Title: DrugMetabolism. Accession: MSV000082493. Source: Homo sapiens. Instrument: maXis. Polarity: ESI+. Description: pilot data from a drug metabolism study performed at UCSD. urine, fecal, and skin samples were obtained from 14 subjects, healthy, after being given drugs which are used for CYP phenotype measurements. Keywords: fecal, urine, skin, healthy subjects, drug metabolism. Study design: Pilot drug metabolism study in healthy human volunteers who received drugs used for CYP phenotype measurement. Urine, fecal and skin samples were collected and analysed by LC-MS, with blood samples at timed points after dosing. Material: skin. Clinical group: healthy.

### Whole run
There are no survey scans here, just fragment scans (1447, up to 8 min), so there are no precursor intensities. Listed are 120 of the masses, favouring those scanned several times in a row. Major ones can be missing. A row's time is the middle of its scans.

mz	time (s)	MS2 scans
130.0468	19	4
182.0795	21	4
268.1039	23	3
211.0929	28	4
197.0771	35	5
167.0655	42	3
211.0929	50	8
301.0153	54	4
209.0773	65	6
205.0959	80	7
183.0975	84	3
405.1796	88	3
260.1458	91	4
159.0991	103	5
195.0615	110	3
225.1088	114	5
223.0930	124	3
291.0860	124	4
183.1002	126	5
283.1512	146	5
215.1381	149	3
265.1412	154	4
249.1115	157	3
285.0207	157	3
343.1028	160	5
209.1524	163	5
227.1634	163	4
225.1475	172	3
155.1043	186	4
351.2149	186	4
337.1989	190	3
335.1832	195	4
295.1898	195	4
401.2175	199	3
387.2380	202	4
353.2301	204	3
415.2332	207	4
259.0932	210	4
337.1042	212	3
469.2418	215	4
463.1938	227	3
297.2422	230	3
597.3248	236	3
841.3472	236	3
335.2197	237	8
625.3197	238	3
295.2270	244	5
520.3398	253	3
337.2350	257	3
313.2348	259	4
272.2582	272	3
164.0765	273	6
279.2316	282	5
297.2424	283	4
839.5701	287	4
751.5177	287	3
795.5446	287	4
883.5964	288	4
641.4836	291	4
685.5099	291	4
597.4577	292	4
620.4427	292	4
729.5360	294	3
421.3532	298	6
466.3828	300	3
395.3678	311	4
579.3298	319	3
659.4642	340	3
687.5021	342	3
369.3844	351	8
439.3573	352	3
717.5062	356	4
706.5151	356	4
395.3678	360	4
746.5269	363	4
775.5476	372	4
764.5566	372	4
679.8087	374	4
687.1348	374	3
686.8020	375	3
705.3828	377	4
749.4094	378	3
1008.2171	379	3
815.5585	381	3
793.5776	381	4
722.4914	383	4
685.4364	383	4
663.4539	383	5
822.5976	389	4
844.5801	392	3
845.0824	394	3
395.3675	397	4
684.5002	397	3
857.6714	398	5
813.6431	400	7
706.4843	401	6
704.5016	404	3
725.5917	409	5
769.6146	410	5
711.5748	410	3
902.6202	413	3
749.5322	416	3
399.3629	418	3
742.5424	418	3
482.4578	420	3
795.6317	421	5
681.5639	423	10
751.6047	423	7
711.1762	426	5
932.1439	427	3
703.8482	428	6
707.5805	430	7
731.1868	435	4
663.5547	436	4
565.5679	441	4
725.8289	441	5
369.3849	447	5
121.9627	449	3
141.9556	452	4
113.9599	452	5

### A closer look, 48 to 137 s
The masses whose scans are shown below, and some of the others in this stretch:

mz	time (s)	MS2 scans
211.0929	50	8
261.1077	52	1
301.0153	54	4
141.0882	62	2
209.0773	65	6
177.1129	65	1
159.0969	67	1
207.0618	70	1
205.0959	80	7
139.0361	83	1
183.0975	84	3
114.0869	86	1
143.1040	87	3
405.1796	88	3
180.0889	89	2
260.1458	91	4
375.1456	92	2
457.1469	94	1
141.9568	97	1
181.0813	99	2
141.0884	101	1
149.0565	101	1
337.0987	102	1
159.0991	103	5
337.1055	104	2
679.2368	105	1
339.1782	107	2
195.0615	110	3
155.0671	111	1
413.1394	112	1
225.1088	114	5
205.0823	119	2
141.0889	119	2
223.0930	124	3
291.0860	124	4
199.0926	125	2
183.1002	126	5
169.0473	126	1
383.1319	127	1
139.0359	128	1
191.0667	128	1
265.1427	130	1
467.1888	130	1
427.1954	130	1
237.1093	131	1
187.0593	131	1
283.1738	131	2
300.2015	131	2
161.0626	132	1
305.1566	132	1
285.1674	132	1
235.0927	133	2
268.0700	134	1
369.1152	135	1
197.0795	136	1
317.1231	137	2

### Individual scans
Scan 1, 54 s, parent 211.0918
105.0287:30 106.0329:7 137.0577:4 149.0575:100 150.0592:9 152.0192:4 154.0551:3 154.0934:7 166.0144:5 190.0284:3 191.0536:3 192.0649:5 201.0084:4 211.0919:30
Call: Best ion formula, uncertain: C9H16NaO4+. A better scan would help confirm this. Confidence 0.75.

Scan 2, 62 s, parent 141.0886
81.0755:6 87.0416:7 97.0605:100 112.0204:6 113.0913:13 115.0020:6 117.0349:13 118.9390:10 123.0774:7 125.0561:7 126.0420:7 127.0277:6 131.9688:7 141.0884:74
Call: Best ion formula, uncertain: C6H14NaO2+. A better scan would help confirm this. Confidence 0.76.
Peaks: 97.0605 C4H10NaO+ (C2H4O lost); 123.0774 C6H12NaO+ (H2O lost); 125.0561 C5H10NaO2+ (CH4 lost); 141.0884 C6H14NaO2+ precursor
Ranked candidates for C6H14O2 [M+Na]+: 2-Butoxyethanol, CCCCOCCO: 15%; none of these: 85%

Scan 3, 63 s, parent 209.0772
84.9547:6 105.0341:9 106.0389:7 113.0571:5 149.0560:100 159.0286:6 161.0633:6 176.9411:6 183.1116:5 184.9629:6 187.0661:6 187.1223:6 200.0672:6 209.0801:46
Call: Best ion formula, uncertain: C9H14NaO4+. A better scan would help confirm this. Confidence 0.82.
Peaks: 105.0341 C7H5O+; 113.0571 C4H10NaO2+ (C5H4O2 lost); 149.0560 C7H10NaO2+ (C2H4O2 lost)

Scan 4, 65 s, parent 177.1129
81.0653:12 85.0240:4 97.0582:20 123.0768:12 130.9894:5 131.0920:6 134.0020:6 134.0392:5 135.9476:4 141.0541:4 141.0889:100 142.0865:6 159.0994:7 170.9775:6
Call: C8H17O4+; most likely C8H16O4 as [M+H]+. No structure assigned. A better scan would help confirm this. Confidence 0.82.
Peaks: 141.0889 C8H13O2+ (2 H2O lost); 159.0994 C8H15O3+ (H2O lost)

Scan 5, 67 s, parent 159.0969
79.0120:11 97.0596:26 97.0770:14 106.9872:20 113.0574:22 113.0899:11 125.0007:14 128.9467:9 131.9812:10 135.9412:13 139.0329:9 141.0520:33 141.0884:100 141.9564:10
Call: Losses from the precursor: CH2O2 to 113.0899. Small ions: 97.0770 C5H9N2+.

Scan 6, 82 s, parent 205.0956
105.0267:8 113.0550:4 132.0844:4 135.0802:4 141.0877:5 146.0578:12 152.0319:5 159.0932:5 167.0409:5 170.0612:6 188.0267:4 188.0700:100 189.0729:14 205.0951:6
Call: Likely Tryptophan, NC(Cc1c[nH]c2ccccc12)C(=O)O (C11H12N2O2, [M+H]+). A better scan would help confirm this. Confidence 0.71.
Peaks: 135.0802 C9H11O+ (C2H2N2O lost); 146.0578 C9H8NO+ (C2H5NO lost); 188.0700 C11H10NO2+ (NH3 lost); 205.0951 C11H13N2O2+ precursor
Ranked candidates for C11H12N2O2 [M+H]+: Tryptophan, NC(Cc1c[nH]c2ccccc12)C(=O)O: 71%; none of these: 29%

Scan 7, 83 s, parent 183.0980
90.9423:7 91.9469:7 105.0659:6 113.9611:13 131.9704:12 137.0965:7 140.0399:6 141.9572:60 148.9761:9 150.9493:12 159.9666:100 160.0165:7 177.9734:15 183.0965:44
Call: Likely inorganic or metal-containing ion. Confidence 0.80.

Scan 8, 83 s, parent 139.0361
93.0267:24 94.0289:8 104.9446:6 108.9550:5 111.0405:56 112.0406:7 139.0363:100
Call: Composition C5H8NaO3+; not identified further. A better scan would help confirm this. Confidence 0.98.
Peaks: 111.0405 C4H8NaO2+ (CO lost); 139.0363 C5H8NaO3+ precursor
Ranked candidates for C5H8O3 [M+Na]+: 5-oxopentanoate, O=CCCCC(=O)O: 8%; cyclobutanecarboperoxoic acid, O=C(OO)C1CCC1: 6%; methyl 1-hydroxycyclopropane-1-carboxylate, COC(=O)C1(O)CC1: 6%; 3-oxobutyl formate, CC(=O)CCOC=O: 3%; none of these: 77%

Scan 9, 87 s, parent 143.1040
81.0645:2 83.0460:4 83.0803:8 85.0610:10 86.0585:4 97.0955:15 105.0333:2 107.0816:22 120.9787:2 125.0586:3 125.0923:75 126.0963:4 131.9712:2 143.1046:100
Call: Best ion formula, uncertain: C6H16NaO2+. Another ion of the same compound would help confirm this. Confidence 0.86.
Peaks: 83.0460 C3H8NaO+ (C3H8O lost); 125.0923 C6H14NaO+ (H2O lost); 143.1046 C6H16NaO2+ precursor

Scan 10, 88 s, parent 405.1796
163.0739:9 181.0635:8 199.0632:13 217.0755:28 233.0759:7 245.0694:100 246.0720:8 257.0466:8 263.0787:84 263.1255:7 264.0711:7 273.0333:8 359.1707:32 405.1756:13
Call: Best ion formula, uncertain: C24H25N2O4+. A better scan would help confirm this. Confidence 0.76.
Peaks: 163.0739 C10H11O2+; 181.0635 C13H9O+; 217.0755 C15H9N2+; 245.0694 C16H9N2O+; 263.0787 C16H11N2O2+; 263.1255 C15H19O4+; 359.1707 C23H23N2O2+ (CH2O2 lost); 405.1756 C24H25N2O4+ precursor

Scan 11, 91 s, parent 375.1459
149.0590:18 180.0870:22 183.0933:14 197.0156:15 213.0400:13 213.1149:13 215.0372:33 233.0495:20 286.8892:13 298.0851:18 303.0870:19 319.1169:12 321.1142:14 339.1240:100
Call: Losses from the precursor: 2 H2O to 339.1240, 3 H2O to 321.1142. Ranked ion formulas (unconfirmed): C19H24N2O4P+ 0.30.

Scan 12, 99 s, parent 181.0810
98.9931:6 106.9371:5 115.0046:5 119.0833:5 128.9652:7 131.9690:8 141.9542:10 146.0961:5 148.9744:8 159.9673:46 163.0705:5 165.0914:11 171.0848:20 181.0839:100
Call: Losses from the precursor: H2O to 163.0705.

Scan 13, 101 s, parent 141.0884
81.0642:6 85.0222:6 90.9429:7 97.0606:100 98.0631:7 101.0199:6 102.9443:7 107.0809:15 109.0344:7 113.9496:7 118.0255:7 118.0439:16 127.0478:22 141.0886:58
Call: Best ion formula, uncertain: C6H14NaO2+. A better scan would help confirm this. Confidence 0.76.
Peaks: 97.0606 C4H10NaO+ (C2H4O lost); 141.0886 C6H14NaO2+ precursor
Ranked candidates for C6H14O2 [M+Na]+: 2-Butoxyethanol, CCCCOCCO: 15%; none of these: 85%

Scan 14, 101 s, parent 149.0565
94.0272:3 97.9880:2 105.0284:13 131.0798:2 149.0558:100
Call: Best ion formula, uncertain: C7H10NaO2+. A better scan would help confirm this.

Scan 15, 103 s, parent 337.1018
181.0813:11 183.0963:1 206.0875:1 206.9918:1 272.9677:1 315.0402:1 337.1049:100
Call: Best ion formula, uncertain: C18H18NaO5+. Another ion of the same compound would help confirm this.

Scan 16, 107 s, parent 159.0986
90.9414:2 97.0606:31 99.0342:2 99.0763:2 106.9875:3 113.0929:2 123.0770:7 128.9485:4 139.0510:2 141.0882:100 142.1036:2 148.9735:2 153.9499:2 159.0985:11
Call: Best ion formula, uncertain: C6H16NaO3+. Another ion of the same compound would help confirm this. Confidence 0.60.
Peaks: 97.0606 C4H10NaO+ (C2H6O2 lost); 141.0882 C6H14NaO2+ (H2O lost); 159.0985 C6H16NaO3+ precursor

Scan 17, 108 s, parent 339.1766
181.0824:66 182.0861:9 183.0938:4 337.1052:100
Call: Best ion formula, uncertain: C16H28NaO6+. Much of the strong signal is not assigned to this ion.

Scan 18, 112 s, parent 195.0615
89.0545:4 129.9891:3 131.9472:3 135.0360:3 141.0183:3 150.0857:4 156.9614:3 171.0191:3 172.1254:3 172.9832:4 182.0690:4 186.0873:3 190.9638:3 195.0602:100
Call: Best ion formula, uncertain: C8H12NaO4+. A better scan would help confirm this.

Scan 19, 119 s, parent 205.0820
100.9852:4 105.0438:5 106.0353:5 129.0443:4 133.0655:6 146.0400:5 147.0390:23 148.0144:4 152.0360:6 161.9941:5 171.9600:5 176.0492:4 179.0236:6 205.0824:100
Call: Best ion formula, uncertain: C10H14NaO3+. A better scan would help confirm this.

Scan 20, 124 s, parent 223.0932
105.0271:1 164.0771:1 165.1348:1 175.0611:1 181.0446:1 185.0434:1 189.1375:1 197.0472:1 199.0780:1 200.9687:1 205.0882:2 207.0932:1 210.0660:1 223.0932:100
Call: Best ion formula, uncertain: C10H16NaO4+. A better scan would help confirm this.

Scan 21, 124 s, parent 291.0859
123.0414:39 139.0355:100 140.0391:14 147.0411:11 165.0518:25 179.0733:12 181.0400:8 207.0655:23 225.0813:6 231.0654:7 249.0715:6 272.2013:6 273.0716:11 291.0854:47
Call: Composition C15H15O6+; not identified further. A better scan would help confirm this. Much of the strong signal is not assigned to this ion.

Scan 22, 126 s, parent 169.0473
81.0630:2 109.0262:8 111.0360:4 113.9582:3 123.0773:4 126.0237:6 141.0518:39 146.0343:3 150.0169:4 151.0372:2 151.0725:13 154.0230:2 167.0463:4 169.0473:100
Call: Best ion formula, uncertain: C6H10NaO4+. A better scan would help confirm this. Confidence 0.69.
Peaks: 109.0262 C4H6NaO2+ (C2H4O2 lost); 141.0518 C5H10NaO3+ (CO lost); 151.0372 C6H8NaO3+ (H2O lost); 169.0473 C6H10NaO4+ precursor

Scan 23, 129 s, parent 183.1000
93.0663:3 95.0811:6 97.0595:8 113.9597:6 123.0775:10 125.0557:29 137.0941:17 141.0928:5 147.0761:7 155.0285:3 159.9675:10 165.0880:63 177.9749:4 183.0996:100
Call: Best ion formula, uncertain: C10H15O3+.

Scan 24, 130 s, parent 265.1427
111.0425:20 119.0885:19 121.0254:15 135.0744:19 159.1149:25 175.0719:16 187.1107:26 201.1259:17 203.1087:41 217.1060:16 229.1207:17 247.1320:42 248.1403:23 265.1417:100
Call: Composition C15H21O4+; not identified further.

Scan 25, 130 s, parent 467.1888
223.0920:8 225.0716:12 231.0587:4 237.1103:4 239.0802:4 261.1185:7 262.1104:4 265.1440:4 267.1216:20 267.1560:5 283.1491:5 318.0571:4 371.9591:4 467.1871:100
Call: Best ion formula, uncertain: C21H32NaO10+. Another ion of the same compound would help confirm this. Confidence 0.58.
Peaks: 223.0920 C10H16NaO4+; 225.0716 C9H14NaO5+; 265.1440 C15H21O4+; 283.1491 C13H24NaO5+; 467.1871 C21H32NaO10+ precursor

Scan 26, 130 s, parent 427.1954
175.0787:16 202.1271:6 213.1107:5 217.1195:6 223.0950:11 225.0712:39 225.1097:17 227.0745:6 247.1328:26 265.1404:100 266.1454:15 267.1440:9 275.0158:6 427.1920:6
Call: C21H31O9+; most likely C21H30O9 as [M+H]+. No structure assigned. A better scan would help confirm this. Confidence 0.74.
Peaks: 213.1107 C11H17O4+; 217.1195 C14H17O2+; 223.0950 C12H15O4+; 225.1097 C12H17O4+; 247.1328 C15H19O3+; 265.1404 C15H21O4+; 427.1920 C21H31O9+ precursor

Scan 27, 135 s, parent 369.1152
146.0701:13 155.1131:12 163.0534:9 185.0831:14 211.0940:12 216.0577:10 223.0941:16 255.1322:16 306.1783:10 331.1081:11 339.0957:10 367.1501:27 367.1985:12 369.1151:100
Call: Composition C15H22NaO9+; not identified further. Another ion of the same compound would help confirm this.

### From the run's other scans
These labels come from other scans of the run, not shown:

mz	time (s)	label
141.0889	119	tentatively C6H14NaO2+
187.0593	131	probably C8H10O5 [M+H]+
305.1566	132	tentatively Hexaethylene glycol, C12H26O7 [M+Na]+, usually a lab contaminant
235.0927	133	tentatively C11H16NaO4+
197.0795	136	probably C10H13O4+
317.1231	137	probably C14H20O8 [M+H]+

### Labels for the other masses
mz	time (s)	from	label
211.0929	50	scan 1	tentatively C9H16NaO4+
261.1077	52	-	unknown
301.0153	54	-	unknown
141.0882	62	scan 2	tentatively C6H14NaO2+
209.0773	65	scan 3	tentatively C9H14NaO4+
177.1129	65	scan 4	probably C8H16O4 [M+H]+
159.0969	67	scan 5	unknown
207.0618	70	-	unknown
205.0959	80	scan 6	likely Tryptophan, C11H12N2O2 [M+H]+
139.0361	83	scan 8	probably C5H8NaO3+
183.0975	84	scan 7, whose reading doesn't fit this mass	unknown
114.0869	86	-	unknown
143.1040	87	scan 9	tentatively C6H16NaO2+
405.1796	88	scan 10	tentatively C24H25N2O4+
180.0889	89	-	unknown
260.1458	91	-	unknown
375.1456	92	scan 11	unknown
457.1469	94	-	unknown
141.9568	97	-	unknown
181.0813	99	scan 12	unknown
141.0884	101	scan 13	tentatively C6H14NaO2+
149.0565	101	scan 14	tentatively C7H10NaO2+
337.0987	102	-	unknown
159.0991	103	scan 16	tentatively C6H16NaO3+
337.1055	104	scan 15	tentatively C18H18NaO5+
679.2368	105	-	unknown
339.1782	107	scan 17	tentatively C16H28NaO6+ (the spectrum may be mixed)
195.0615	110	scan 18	tentatively C8H12NaO4+
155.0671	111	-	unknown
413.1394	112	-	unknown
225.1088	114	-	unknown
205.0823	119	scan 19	tentatively C10H14NaO3+
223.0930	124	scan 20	tentatively C10H16NaO4+
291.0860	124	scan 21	probably C15H15O6+ (the spectrum may be mixed)
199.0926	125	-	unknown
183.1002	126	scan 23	tentatively C10H15O3+
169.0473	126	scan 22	tentatively C6H10NaO4+
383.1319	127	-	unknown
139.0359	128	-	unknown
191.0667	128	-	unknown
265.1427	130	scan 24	probably C15H21O4+
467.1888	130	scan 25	tentatively C21H32NaO10+
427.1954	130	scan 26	probably C21H30O9 [M+H]+
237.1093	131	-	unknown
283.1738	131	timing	probably [M+H]+ of the molecule that gives 305.1566 (tentatively Hexaethylene glycol), usually a lab contaminant
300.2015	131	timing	probably [M+NH4]+ of the molecule that gives 305.1566 (tentatively Hexaethylene glycol), usually a lab contaminant
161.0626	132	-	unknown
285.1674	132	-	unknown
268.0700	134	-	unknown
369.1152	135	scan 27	probably C15H22NaO9+

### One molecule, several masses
- At 132 s, 3 masses probably come from one molecule, tentatively Hexaethylene glycol (C12H26O7), usually a lab contaminant: 305.1566 [M+Na]+, 283.1738 [M+H]+ and 300.2015 [M+NH4]+.